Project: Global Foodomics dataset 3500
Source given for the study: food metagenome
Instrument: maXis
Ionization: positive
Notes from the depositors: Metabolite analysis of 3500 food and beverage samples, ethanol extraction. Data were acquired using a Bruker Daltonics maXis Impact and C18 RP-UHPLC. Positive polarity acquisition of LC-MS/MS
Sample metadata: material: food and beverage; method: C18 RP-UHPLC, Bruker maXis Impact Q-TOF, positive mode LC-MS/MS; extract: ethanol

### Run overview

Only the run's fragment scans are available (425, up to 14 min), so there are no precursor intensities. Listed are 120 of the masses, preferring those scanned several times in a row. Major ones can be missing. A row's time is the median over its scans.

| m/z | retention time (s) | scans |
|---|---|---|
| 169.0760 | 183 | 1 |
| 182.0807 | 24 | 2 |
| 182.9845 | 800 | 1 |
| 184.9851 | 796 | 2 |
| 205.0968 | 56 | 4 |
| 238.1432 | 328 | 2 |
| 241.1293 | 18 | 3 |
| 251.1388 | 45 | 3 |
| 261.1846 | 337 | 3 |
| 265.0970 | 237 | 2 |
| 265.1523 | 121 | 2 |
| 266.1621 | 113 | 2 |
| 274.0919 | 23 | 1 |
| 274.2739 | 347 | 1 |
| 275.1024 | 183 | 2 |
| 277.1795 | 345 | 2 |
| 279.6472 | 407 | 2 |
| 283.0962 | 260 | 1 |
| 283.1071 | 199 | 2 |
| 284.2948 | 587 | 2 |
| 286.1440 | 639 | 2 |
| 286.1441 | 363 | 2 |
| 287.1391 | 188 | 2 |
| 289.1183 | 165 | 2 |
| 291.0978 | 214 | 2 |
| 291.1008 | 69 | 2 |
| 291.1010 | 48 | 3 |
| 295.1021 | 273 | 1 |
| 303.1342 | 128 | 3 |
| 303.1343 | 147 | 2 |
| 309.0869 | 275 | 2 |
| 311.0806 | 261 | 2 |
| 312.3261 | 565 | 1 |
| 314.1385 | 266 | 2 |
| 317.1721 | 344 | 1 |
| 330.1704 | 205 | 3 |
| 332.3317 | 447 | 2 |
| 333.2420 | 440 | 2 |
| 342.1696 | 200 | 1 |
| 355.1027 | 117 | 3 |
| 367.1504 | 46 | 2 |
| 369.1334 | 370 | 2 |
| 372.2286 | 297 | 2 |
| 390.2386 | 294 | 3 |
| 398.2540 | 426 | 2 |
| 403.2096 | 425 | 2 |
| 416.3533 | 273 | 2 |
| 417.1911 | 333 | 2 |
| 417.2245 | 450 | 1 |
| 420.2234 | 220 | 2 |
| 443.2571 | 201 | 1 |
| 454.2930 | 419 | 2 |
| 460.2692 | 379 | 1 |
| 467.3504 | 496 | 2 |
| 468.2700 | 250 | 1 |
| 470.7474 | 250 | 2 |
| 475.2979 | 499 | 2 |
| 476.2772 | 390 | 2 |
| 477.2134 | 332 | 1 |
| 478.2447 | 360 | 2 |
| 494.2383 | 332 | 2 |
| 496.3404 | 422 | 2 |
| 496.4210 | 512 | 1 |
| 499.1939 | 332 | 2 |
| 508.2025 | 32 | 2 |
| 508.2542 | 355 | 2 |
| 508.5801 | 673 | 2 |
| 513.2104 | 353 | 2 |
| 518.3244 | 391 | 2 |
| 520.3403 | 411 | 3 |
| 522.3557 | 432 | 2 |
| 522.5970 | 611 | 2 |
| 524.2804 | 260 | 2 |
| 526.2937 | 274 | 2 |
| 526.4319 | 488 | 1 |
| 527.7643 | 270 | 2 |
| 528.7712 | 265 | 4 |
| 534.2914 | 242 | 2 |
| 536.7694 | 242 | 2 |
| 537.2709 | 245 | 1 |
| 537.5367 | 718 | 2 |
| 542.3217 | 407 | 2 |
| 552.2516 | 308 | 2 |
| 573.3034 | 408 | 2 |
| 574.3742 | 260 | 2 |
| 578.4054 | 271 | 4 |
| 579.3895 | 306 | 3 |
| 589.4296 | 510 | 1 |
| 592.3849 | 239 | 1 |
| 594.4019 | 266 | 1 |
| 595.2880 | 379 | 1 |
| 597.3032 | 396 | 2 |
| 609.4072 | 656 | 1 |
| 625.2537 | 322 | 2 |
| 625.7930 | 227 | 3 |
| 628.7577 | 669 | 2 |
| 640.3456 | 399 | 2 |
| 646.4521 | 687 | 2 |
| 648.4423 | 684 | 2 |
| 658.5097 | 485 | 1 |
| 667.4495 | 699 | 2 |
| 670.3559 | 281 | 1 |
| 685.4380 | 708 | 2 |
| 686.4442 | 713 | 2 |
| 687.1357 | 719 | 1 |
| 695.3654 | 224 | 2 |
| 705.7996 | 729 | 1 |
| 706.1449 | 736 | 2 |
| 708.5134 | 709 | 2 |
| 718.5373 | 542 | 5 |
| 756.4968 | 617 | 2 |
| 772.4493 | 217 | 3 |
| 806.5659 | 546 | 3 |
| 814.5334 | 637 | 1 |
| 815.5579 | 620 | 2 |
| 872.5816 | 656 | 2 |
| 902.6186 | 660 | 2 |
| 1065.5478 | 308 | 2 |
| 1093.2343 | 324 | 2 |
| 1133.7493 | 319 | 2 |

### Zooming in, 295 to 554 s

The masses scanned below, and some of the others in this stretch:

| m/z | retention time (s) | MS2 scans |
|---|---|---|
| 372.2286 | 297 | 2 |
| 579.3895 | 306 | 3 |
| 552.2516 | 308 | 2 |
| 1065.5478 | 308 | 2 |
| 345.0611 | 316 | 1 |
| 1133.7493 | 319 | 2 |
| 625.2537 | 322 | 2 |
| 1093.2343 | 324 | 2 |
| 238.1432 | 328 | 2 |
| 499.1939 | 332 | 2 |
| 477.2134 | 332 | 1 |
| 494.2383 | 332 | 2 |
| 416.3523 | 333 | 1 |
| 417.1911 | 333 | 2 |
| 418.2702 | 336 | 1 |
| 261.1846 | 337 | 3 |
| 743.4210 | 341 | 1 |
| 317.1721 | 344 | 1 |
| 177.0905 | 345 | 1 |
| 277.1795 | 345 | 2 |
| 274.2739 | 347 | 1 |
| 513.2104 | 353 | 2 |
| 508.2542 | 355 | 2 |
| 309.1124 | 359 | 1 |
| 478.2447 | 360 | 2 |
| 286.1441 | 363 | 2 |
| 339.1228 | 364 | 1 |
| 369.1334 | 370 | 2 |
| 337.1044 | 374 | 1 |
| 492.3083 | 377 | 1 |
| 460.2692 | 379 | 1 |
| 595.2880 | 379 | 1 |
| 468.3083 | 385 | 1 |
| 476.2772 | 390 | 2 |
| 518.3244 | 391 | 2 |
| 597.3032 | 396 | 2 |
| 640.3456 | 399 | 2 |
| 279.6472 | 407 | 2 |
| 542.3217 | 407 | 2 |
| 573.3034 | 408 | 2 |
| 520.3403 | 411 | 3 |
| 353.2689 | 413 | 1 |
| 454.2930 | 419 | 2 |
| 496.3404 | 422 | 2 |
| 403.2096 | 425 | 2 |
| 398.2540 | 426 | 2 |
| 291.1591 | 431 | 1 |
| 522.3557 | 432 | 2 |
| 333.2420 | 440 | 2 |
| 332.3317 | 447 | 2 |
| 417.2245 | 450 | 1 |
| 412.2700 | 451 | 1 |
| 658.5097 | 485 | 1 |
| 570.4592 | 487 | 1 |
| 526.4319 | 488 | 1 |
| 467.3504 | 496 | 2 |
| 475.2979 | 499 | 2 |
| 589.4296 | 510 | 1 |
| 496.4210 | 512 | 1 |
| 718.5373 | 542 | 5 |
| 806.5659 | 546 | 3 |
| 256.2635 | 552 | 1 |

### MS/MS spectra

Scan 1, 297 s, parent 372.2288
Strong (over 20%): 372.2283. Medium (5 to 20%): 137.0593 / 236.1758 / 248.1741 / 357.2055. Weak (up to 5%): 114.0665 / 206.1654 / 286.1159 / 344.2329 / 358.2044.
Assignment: Ion formula probably C21H30N3O3+.
Peaks:
372.2283 = C21H30N3O3+ precursor
344.2329 = C20H30N3O2+ (CO lost)
248.1741 = C14H22N3O+ (C7H8O2 lost)
206.1654 = C14H22O+•
137.0593 = C8H9O2+
114.0665 = C4H8N3O+

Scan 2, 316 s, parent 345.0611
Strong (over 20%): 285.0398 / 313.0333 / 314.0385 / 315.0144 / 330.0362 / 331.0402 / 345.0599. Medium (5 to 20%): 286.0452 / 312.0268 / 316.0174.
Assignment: Ion C17H13O8+, likely [M+H]+ of C17H12O8; structure open. This scan alone may not settle the call.
Peaks:
345.0599 = C17H13O8+ precursor
330.0362 = C16H10O8+•
313.0333 = C16H9O7+ (CH4O lost)

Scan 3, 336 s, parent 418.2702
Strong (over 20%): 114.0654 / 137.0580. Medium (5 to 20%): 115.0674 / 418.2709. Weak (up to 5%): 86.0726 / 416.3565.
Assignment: Ion formula probably C23H36N3O4+. Another ion of the same compound would help confirm this.
Peaks:
418.2709 = C23H36N3O4+ precursor
137.0580 = C6H7N3O+•
114.0654 = C4H8N3O+

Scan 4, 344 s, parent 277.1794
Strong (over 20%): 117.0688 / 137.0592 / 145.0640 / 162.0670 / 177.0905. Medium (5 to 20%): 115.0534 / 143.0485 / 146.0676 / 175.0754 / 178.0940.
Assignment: [M+H-H2O]+ of 6-Gingerol (C17H26O4); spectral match. COc1cc(CCC(=O)CC(O)CCCCC)ccc1O.
Peaks:
177.0905 = C11H13O2+ (C6H12O lost)
175.0754 = C11H11O2+ (C6H14O lost)
162.0670 = C10H10O2+•
145.0640 = C10H9O+ (C7H16O2 lost)
143.0485 = C10H7O+
137.0592 = C8H9O2+ (C9H16O lost)
117.0688 = C9H9+ (C8H16O3 lost)
115.0534 = C9H7+ (C8H18O3 lost)

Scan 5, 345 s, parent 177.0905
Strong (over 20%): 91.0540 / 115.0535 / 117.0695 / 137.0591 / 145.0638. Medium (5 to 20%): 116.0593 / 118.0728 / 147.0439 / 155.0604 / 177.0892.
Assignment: Composition C11H13O2+; not identified further.
Peaks:
177.0892 = C11H13O2+ precursor
147.0439 = C9H7O2+ (C2H6 lost)
145.0638 = C10H9O+ (CH4O lost)
137.0591 = C8H9O2+ (C3H4 lost)
117.0695 = C9H9+ (C2H4O2 lost)
115.0535 = C9H7+ (C2H6O2 lost)
91.0540 = C7H7+ (C4H6O2 lost)

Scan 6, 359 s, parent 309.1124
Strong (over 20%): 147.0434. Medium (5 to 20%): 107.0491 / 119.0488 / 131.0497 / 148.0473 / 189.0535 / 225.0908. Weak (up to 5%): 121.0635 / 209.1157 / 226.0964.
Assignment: [M+H]+ of Bisdemethoxycurcumin (C19H16O4); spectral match. O=C(C=Cc1ccc(O)cc1)CC(=O)C=Cc1ccc(O)cc1 The isomer 5-hydroxy-1,7-bis(4-hydroxyphenyl)hepta-1,4,6-trien-3-one (O=C(C=Cc1ccc(O)cc1)C=C(O)C=Cc1ccc(O)cc1) fits about as well.
Peaks:
225.0908 = C15H13O2+ (C4H4O2 lost)
189.0535 = C11H9O3+ (C8H8O lost)
147.0434 = C9H7O2+ (C10H10O2 lost)
121.0635 = C8H9O+ (C11H8O3 lost)
119.0488 = C8H7O+ (C11H10O3 lost)
107.0491 = C7H7O+

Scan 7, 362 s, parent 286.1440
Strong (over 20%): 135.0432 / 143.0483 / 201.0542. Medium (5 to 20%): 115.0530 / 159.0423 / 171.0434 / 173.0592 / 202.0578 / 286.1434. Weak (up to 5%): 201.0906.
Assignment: Piperine, C17H19NO3, [M+H]+, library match (level 2). SMILES O=C(C=CC=Cc1ccc2c(c1)OCO2)N1CCCCC1 A positional isomer or stereoisomer could give the same spectrum.
Peaks:
286.1434 = C17H20NO3+ precursor
201.0906 = C13H13O2+ (C4H7NO lost)
201.0542 = C12H9O3+ (C5H11N lost)
173.0592 = C11H9O2+ (C6H11NO lost)
171.0434 = C11H7O2+ (C6H13NO lost)
143.0483 = C10H7O+ (C7H13NO2 lost)
135.0432 = C8H7O2+ (C9H13NO lost)
115.0530 = C9H7+ (C8H13NO3 lost)

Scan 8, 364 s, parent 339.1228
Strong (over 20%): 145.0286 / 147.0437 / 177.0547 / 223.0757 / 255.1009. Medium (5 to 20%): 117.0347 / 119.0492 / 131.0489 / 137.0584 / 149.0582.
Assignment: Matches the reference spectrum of Demethoxycurcumin. Formula C20H18O5, ion [M+H]+, structure c1cc(O)c(OC)cc1C=CC(=O)CC(=O)C=Cc1ccc(O)cc1.
Peaks:
255.1009 = C16H15O3+ (C4H4O2 lost)
177.0547 = C10H9O3+ feruloyl acylium
149.0582 = C9H9O2+ (C11H10O3 lost)
147.0437 = C9H7O2+ coumaroyl acylium
145.0286 = C9H5O2+ (C11H14O3 lost)
137.0584 = C8H9O2+
131.0489 = C9H7O+
119.0492 = C8H7O+

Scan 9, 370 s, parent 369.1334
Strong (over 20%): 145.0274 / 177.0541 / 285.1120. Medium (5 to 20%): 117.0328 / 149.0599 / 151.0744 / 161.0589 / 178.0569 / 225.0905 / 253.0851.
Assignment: Level 2: curcumin | C21H20O6 | [M+H]+ | COc1cc(C=CC(=O)CC(=O)C=Cc2ccc(O)c(OC)c2)ccc1O Could also be COc1cc(C=CC(=O)C=C(O)C=Cc2ccc(O)c(OC)c2)ccc1O.
Peaks:
285.1120 = C17H17O4+ (C4H4O2 lost)
253.0851 = C16H13O3+ (C5H8O3 lost)
225.0905 = C15H13O2+ (C6H8O4 lost)
177.0541 = C10H9O3+ (C11H12O3 lost)
161.0589 = C10H9O2+
151.0744 = C9H11O2+
149.0599 = C9H9O2+
145.0274 = C9H5O2+
117.0328 = C8H5O+

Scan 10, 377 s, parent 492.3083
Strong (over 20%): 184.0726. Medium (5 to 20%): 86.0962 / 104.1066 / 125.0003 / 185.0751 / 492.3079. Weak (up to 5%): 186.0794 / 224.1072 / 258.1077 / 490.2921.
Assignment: Level 3: LPC 16:2 | C24H46NO7P | [M+H]+.
Peaks:
492.3079 = C24H47NO7P+ precursor
184.0726 = C5H15NO4P+
125.0003 = C2H6O4P+
104.1066 = C5H14NO+
86.0962 = C5H12N+

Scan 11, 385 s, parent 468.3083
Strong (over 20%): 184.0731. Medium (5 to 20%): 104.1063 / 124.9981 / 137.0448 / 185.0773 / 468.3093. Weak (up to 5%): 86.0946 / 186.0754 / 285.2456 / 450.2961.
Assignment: Lipid: LPC 14:0 (C22H46NO7P, [M+H]+). The spectrum gives chain length, not branching or attachment site.
Peaks:
468.3093 = C22H47NO7P+ precursor
184.0731 = C5H15NO4P+
104.1063 = C5H14NO+

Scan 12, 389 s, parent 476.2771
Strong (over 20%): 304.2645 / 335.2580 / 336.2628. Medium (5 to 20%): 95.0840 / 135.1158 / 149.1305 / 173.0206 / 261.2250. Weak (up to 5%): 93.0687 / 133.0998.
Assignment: Level 3: LPE 18:3 | C23H42NO7P | [M+H]+. Double-bond position and branching are not determined.
Peaks:
335.2580 = C21H35O3+ (C2H8NO4P lost)
173.0206 = C3H10O6P+
135.1158 = C10H15+
133.0998 = C10H13+
93.0687 = C7H9+

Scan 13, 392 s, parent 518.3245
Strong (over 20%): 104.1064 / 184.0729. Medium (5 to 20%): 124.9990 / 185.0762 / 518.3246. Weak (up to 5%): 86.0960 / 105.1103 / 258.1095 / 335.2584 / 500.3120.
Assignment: [M+H]+ of LPC 18:3, C26H48NO7P (rule-based lipid annotation).
Peaks:
518.3246 = C26H49NO7P+ precursor
184.0729 = C5H15NO4P+
124.9990 = C2H6O4P+
104.1064 = C5H14NO+

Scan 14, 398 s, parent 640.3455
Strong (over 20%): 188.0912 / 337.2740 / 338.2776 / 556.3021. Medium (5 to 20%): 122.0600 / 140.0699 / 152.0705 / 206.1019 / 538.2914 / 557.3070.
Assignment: Ion C29H55NO12P+, likely [M+H]+ of C29H54NO12P; structure open. Likely class: Glycerophospholipids.
Candidates for C29H54NO12P [M+H]+, with the chance of each:
CCCCCC=CCC=CCCCCCCCC(=O)OCC(O)COP(=O)(O)OCCNCC1(O)OCC(O)C(O)C1O: 44%
CCCCCC=CCC=CCCCCCCCC(=O)OC(CO)COP(=O)(O)OCCNCC1(O)OCC(O)C(O)C1O: 27%
Hexosyl LPE 18:2, CCCCCC=CCC=CCCCCCCCC(=O)OC(CO)COP(=O)(O)OCCNC1OC(CO)C(O)C(O)C1O: 6%
something else: 23%
Peaks:
556.3021 = C28H47NO8P+
538.2914 = C28H45NO7P+
337.2740 = C21H37O3+
206.1019 = C8H16NO5+
188.0912 = C8H14NO4+
152.0705 = C8H10NO2+
140.0699 = C7H10NO2+
122.0600 = C7H8NO+

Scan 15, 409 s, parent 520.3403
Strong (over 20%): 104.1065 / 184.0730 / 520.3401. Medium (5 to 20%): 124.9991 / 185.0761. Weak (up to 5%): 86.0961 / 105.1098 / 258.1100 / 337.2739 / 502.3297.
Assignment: LPC 18:2, C26H50NO7P, [M+H]+; lysophosphatidylcholine by its class-specific fragments. The chain is known only by its carbons and double bonds.
Peaks:
520.3401 = C26H51NO7P+ precursor
184.0730 = C5H15NO4P+
124.9991 = C2H6O4P+
104.1065 = C5H14NO+

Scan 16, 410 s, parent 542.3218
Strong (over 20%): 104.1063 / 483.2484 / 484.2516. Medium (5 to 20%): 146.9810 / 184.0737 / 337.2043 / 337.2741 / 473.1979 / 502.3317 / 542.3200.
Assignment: Appears at about the same time as scan 15, and together they fit one molecule, C26H50NO7P, as [M+H]+ there and [M+Na]+ here. The ion is then C26H50NNaO7P+.
Peaks:
483.2484 = C23H41NaO7P+ (C3H9N lost)
146.9810 = C2H5NaO4P+
104.1063 = C5H14NO+

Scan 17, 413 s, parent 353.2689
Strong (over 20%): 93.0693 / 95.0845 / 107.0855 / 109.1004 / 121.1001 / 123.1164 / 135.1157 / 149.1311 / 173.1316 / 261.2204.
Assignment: Lipid MG 18:3 (C21H36O4, [M+H]+); chains and positions are not fixed.
Peaks:
261.2204 = C18H29O+ (C3H8O3 lost)
173.1316 = C13H17+
149.1311 = C11H17+
135.1157 = C10H15+
123.1164 = C9H15+
121.1001 = C9H13+
109.1004 = C8H13+
107.0855 = C8H11+
95.0845 = C7H11+
93.0693 = C7H9+

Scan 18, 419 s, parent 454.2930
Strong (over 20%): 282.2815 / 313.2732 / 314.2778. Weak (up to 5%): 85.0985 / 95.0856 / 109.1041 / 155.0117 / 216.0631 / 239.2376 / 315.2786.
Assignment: Level 3: LPE 16:0 | C21H44NO7P | [M+H]+. The spectrum gives chain length, not branching or attachment site.
Peaks:
313.2732 = C19H37O3+ (C2H8NO4P lost)
95.0856 = C7H11+

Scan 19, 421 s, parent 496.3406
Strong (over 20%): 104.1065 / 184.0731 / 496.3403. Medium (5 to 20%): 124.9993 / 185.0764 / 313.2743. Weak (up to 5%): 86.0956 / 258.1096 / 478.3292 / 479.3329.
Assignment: Lipid: LPC 16:0 (C24H50NO7P, [M+H]+). The spectrum gives chain length, not branching or attachment site.
Peaks:
496.3403 = C24H51NO7P+ precursor
478.3292 = C24H49NO6P+ (H2O lost)
184.0731 = C5H15NO4P+
124.9993 = C2H6O4P+
104.1065 = C5H14NO+

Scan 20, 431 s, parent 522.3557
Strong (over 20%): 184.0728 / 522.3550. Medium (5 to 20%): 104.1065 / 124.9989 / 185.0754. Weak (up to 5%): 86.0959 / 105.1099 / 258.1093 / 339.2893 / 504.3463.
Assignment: LPC 18:1, C26H52NO7P, [M+H]+; lysophosphatidylcholine by its class-specific fragments.
Peaks:
522.3550 = C26H53NO7P+ precursor
258.1093 = C8H21NO6P+
184.0728 = C5H15NO4P+
124.9989 = C2H6O4P+
104.1065 = C5H14NO+

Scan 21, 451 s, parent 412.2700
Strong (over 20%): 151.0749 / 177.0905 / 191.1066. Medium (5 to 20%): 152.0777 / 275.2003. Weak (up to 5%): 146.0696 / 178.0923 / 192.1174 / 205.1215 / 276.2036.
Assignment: Likely CCCCCC(CC(CCc1ccc(OC)c(OC)c1)OC(C)=O)OC(C)=O or a close isomer (C22H34O6, [M+NH4]+).
Peaks:
275.2003 = C18H27O2+ (C4H11NO4 lost)
191.1066 = C12H15O2+
177.0905 = C11H13O2+
151.0749 = C9H11O2+

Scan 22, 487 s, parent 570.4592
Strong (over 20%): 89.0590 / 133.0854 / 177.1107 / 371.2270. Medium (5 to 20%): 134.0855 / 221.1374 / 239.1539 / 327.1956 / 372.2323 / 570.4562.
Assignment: Ion C29H64NO9+, likely [M+NH4]+ of C29H60O9; structure open.
Candidates for C29H60O9 [M+NH4]+, with the chance of each:
CCCCCCCCCCCC(C)OCCOCCOCCOCCOCCOCCOCCOCCO: 27%
CCCCCCCCCCCCCOCCOCCOCCOCCOCCOCCOCCOCCO: 18%
something else: 55%
Peaks:
570.4562 = C29H64NO9+ precursor
371.2270 = C16H35O9+ (C13H29N lost)
221.1374 = C10H21O5+
177.1107 = C8H17O4+
133.0854 = C6H13O3+
89.0590 = C4H9O2+

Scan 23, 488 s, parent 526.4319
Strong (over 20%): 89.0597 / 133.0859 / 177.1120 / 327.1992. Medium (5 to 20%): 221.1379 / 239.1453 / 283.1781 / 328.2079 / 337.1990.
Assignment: Ion C27H60NO8+, likely [M+NH4]+ of C27H56O8; structure open.
Candidates for C27H56O8 [M+NH4]+, with the chance of each:
CCCCCCCCCCCCCOCCOCCOCCOCCOCCOCCOCCO: 19%
CCCCCCCCCCCC(C)OCCOCCOCCOCCOCCOCCOCCO (in silico): 10%
something else: 71%
Peaks:
327.1992 = C14H31O8+ (C13H29N lost)

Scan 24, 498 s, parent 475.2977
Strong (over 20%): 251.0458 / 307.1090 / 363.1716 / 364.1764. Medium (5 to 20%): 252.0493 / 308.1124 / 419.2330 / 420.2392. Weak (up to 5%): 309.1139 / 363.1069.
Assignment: Ion C28H44O4P+, likely [M+H]+ of C28H43O4P; structure open.
Peaks:
419.2330 = C24H36O4P+ (C4H8 lost)
363.1716 = C20H28O4P+ (C8H16 lost)
307.1090 = C16H20O4P+ (C12H24 lost)
251.0458 = C12H12O4P+

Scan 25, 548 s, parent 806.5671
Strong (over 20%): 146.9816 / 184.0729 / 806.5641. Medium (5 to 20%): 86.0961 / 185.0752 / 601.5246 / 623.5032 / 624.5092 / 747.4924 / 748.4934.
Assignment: Ion C46H81NO8P+, likely [M+H]+ of C46H80NO8P; structure open.
Peaks:
806.5641 = C46H81NO8P+ precursor
747.4924 = C43H72O8P+ (C3H9N lost)
184.0729 = C5H15NO4P+
86.0961 = C5H12N+

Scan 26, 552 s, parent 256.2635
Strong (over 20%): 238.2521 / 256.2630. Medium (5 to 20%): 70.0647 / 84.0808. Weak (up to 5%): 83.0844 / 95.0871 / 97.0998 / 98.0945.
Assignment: Ion C16H34NO+, likely [M+H]+ of C16H33NO; structure open.
Peaks:
256.2630 = C16H34NO+ precursor
238.2521 = C16H32N+ (H2O lost)
97.0998 = C7H13+ (C9H21NO lost)
84.0808 = C5H10N+ (C11H24O lost)
83.0844 = C6H11+ (C10H23NO lost)
70.0647 = C4H8N+ (C12H26O lost)

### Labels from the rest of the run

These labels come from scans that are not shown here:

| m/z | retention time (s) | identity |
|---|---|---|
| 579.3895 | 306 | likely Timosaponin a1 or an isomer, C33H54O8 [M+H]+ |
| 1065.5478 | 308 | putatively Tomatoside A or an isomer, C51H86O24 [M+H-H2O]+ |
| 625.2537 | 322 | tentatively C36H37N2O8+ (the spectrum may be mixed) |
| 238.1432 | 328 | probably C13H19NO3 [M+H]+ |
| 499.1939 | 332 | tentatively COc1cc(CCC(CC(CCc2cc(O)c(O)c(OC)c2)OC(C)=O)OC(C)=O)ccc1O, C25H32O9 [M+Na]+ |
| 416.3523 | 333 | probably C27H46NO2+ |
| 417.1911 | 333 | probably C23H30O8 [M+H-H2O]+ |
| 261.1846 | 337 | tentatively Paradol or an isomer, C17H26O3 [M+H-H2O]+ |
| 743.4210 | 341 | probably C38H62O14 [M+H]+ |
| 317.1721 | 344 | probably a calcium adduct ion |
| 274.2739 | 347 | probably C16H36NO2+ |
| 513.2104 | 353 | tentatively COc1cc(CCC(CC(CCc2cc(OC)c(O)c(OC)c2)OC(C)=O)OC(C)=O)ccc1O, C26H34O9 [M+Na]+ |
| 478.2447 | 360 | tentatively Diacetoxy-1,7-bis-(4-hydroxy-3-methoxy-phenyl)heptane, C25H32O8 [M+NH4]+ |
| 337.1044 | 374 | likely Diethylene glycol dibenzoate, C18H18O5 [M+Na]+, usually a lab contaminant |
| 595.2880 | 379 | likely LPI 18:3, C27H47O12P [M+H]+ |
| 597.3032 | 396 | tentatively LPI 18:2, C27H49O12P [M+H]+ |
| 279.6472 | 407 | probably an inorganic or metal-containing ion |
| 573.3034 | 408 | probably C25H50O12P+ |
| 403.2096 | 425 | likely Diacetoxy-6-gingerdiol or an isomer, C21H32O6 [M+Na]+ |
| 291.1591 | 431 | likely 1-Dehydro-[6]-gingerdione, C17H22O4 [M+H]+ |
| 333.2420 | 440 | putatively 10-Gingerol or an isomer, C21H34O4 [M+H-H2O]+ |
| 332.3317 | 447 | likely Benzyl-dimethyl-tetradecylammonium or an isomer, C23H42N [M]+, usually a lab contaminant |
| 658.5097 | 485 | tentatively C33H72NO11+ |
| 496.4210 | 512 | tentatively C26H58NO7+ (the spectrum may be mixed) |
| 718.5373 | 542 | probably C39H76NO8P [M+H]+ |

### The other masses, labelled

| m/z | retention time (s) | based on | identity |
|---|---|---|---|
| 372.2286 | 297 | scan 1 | tentatively C21H30N3O3+ |
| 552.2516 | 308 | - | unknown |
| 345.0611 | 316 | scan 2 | probably C17H12O8 [M+H]+ |
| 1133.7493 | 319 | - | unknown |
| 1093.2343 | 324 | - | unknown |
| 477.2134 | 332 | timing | probably [M+H]+ of the molecule that gives 499.1939 (C25H32O9) |
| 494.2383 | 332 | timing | probably [M+NH4]+ of the molecule that gives 499.1939 (C25H32O9) |
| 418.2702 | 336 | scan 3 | tentatively C23H36N3O4+ |
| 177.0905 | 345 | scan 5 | C11H13O2+ |
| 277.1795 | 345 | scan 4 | putatively 6-Gingerol, C17H26O4 [M+H-H2O]+ |
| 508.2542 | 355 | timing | probably [M+NH4]+ of the molecule that gives 513.2104 (C26H34O9) |
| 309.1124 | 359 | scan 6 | putatively Bisdemethoxycurcumin or an isomer, C19H16O4 [M+H]+ |
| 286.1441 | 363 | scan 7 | putatively Piperine, C17H19NO3 [M+H]+ |
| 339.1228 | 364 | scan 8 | putatively Demethoxycurcumin, C20H18O5 [M+H]+ |
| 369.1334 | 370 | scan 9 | putatively curcumin or an isomer, C21H20O6 [M+H]+ |
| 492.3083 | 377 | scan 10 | LPC 16:2, C24H46NO7P [M+H]+ |
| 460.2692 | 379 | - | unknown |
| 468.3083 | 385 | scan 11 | LPC 14:0, C22H46NO7P [M+H]+ |
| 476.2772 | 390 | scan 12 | LPE 18:3, C23H42NO7P [M+H]+ |
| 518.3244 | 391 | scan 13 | LPC 18:3, C26H48NO7P [M+H]+ |
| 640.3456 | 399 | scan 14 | probably C29H54NO12P [M+H]+ |
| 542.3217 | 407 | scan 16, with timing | probably [M+Na]+ of the molecule that gives 520.3403 (LPC 18:2) |
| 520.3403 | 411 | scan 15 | LPC 18:2, C26H50NO7P [M+H]+ |
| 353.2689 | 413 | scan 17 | MG 18:3, C21H36O4 [M+H]+ |
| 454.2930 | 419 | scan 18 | LPE 16:0, C21H44NO7P [M+H]+ |
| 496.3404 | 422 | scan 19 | LPC 16:0, C24H50NO7P [M+H]+ |
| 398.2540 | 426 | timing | probably [M+NH4]+ of the molecule that gives 403.2096 (likely Diacetoxy-6-gingerdiol or an isomer) |
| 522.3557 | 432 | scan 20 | LPC 18:1, C26H52NO7P [M+H]+ |
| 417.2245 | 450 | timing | probably [M+Na]+ of the molecule that gives 412.2700 (likely CCCCCC(CC(CCc1ccc(OC)c(OC)c1)OC(C)=O)OC(C)=O or an isomer) |
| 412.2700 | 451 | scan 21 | likely CCCCCC(CC(CCc1ccc(OC)c(OC)c1)OC(C)=O)OC(C)=O or an isomer, C22H34O6 [M+NH4]+ |
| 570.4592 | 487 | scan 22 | probably C29H60O9 [M+NH4]+ |
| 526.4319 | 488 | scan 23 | probably C27H56O8 [M+NH4]+ |
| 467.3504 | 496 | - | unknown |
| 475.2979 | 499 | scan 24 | probably C28H43O4P [M+H]+ |
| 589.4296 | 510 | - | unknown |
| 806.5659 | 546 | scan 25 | probably C46H80NO8P [M+H]+ |
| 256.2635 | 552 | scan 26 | probably C16H33NO [M+H]+ |

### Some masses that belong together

- At 332 s, 3 masses probably come from one molecule, tentatively COc1cc(CCC(CC(CCc2cc(O)c(O)c(OC)c2)OC(C)=O)OC(C)=O)ccc1O (C25H32O9): 499.1939 [M+Na]+, 477.2134 [M+H]+ and 494.2383 [M+NH4]+.
- At 353 s, 2 masses probably come from one molecule, tentatively COc1cc(CCC(CC(CCc2cc(OC)c(O)c(OC)c2)OC(C)=O)OC(C)=O)ccc1O (C26H34O9): 513.2104 [M+Na]+ and 508.2542 [M+NH4]+.
- At 411 s, 2 masses probably come from one molecule, LPC 18:2 (C26H50NO7P): 520.3403 [M+H]+ and 542.3217 [M+Na]+.
- At 425 s, 2 masses probably come from one molecule, likely Diacetoxy-6-gingerdiol or an isomer (C21H32O6): 403.2096 [M+Na]+ and 398.2540 [M+NH4]+.
- At 451 s, 2 masses probably come from one molecule, likely CCCCCC(CC(CCc1ccc(OC)c(OC)c1)OC(C)=O)OC(C)=O or an isomer (C22H34O6): 412.2700 [M+NH4]+ and 417.2245 [M+Na]+.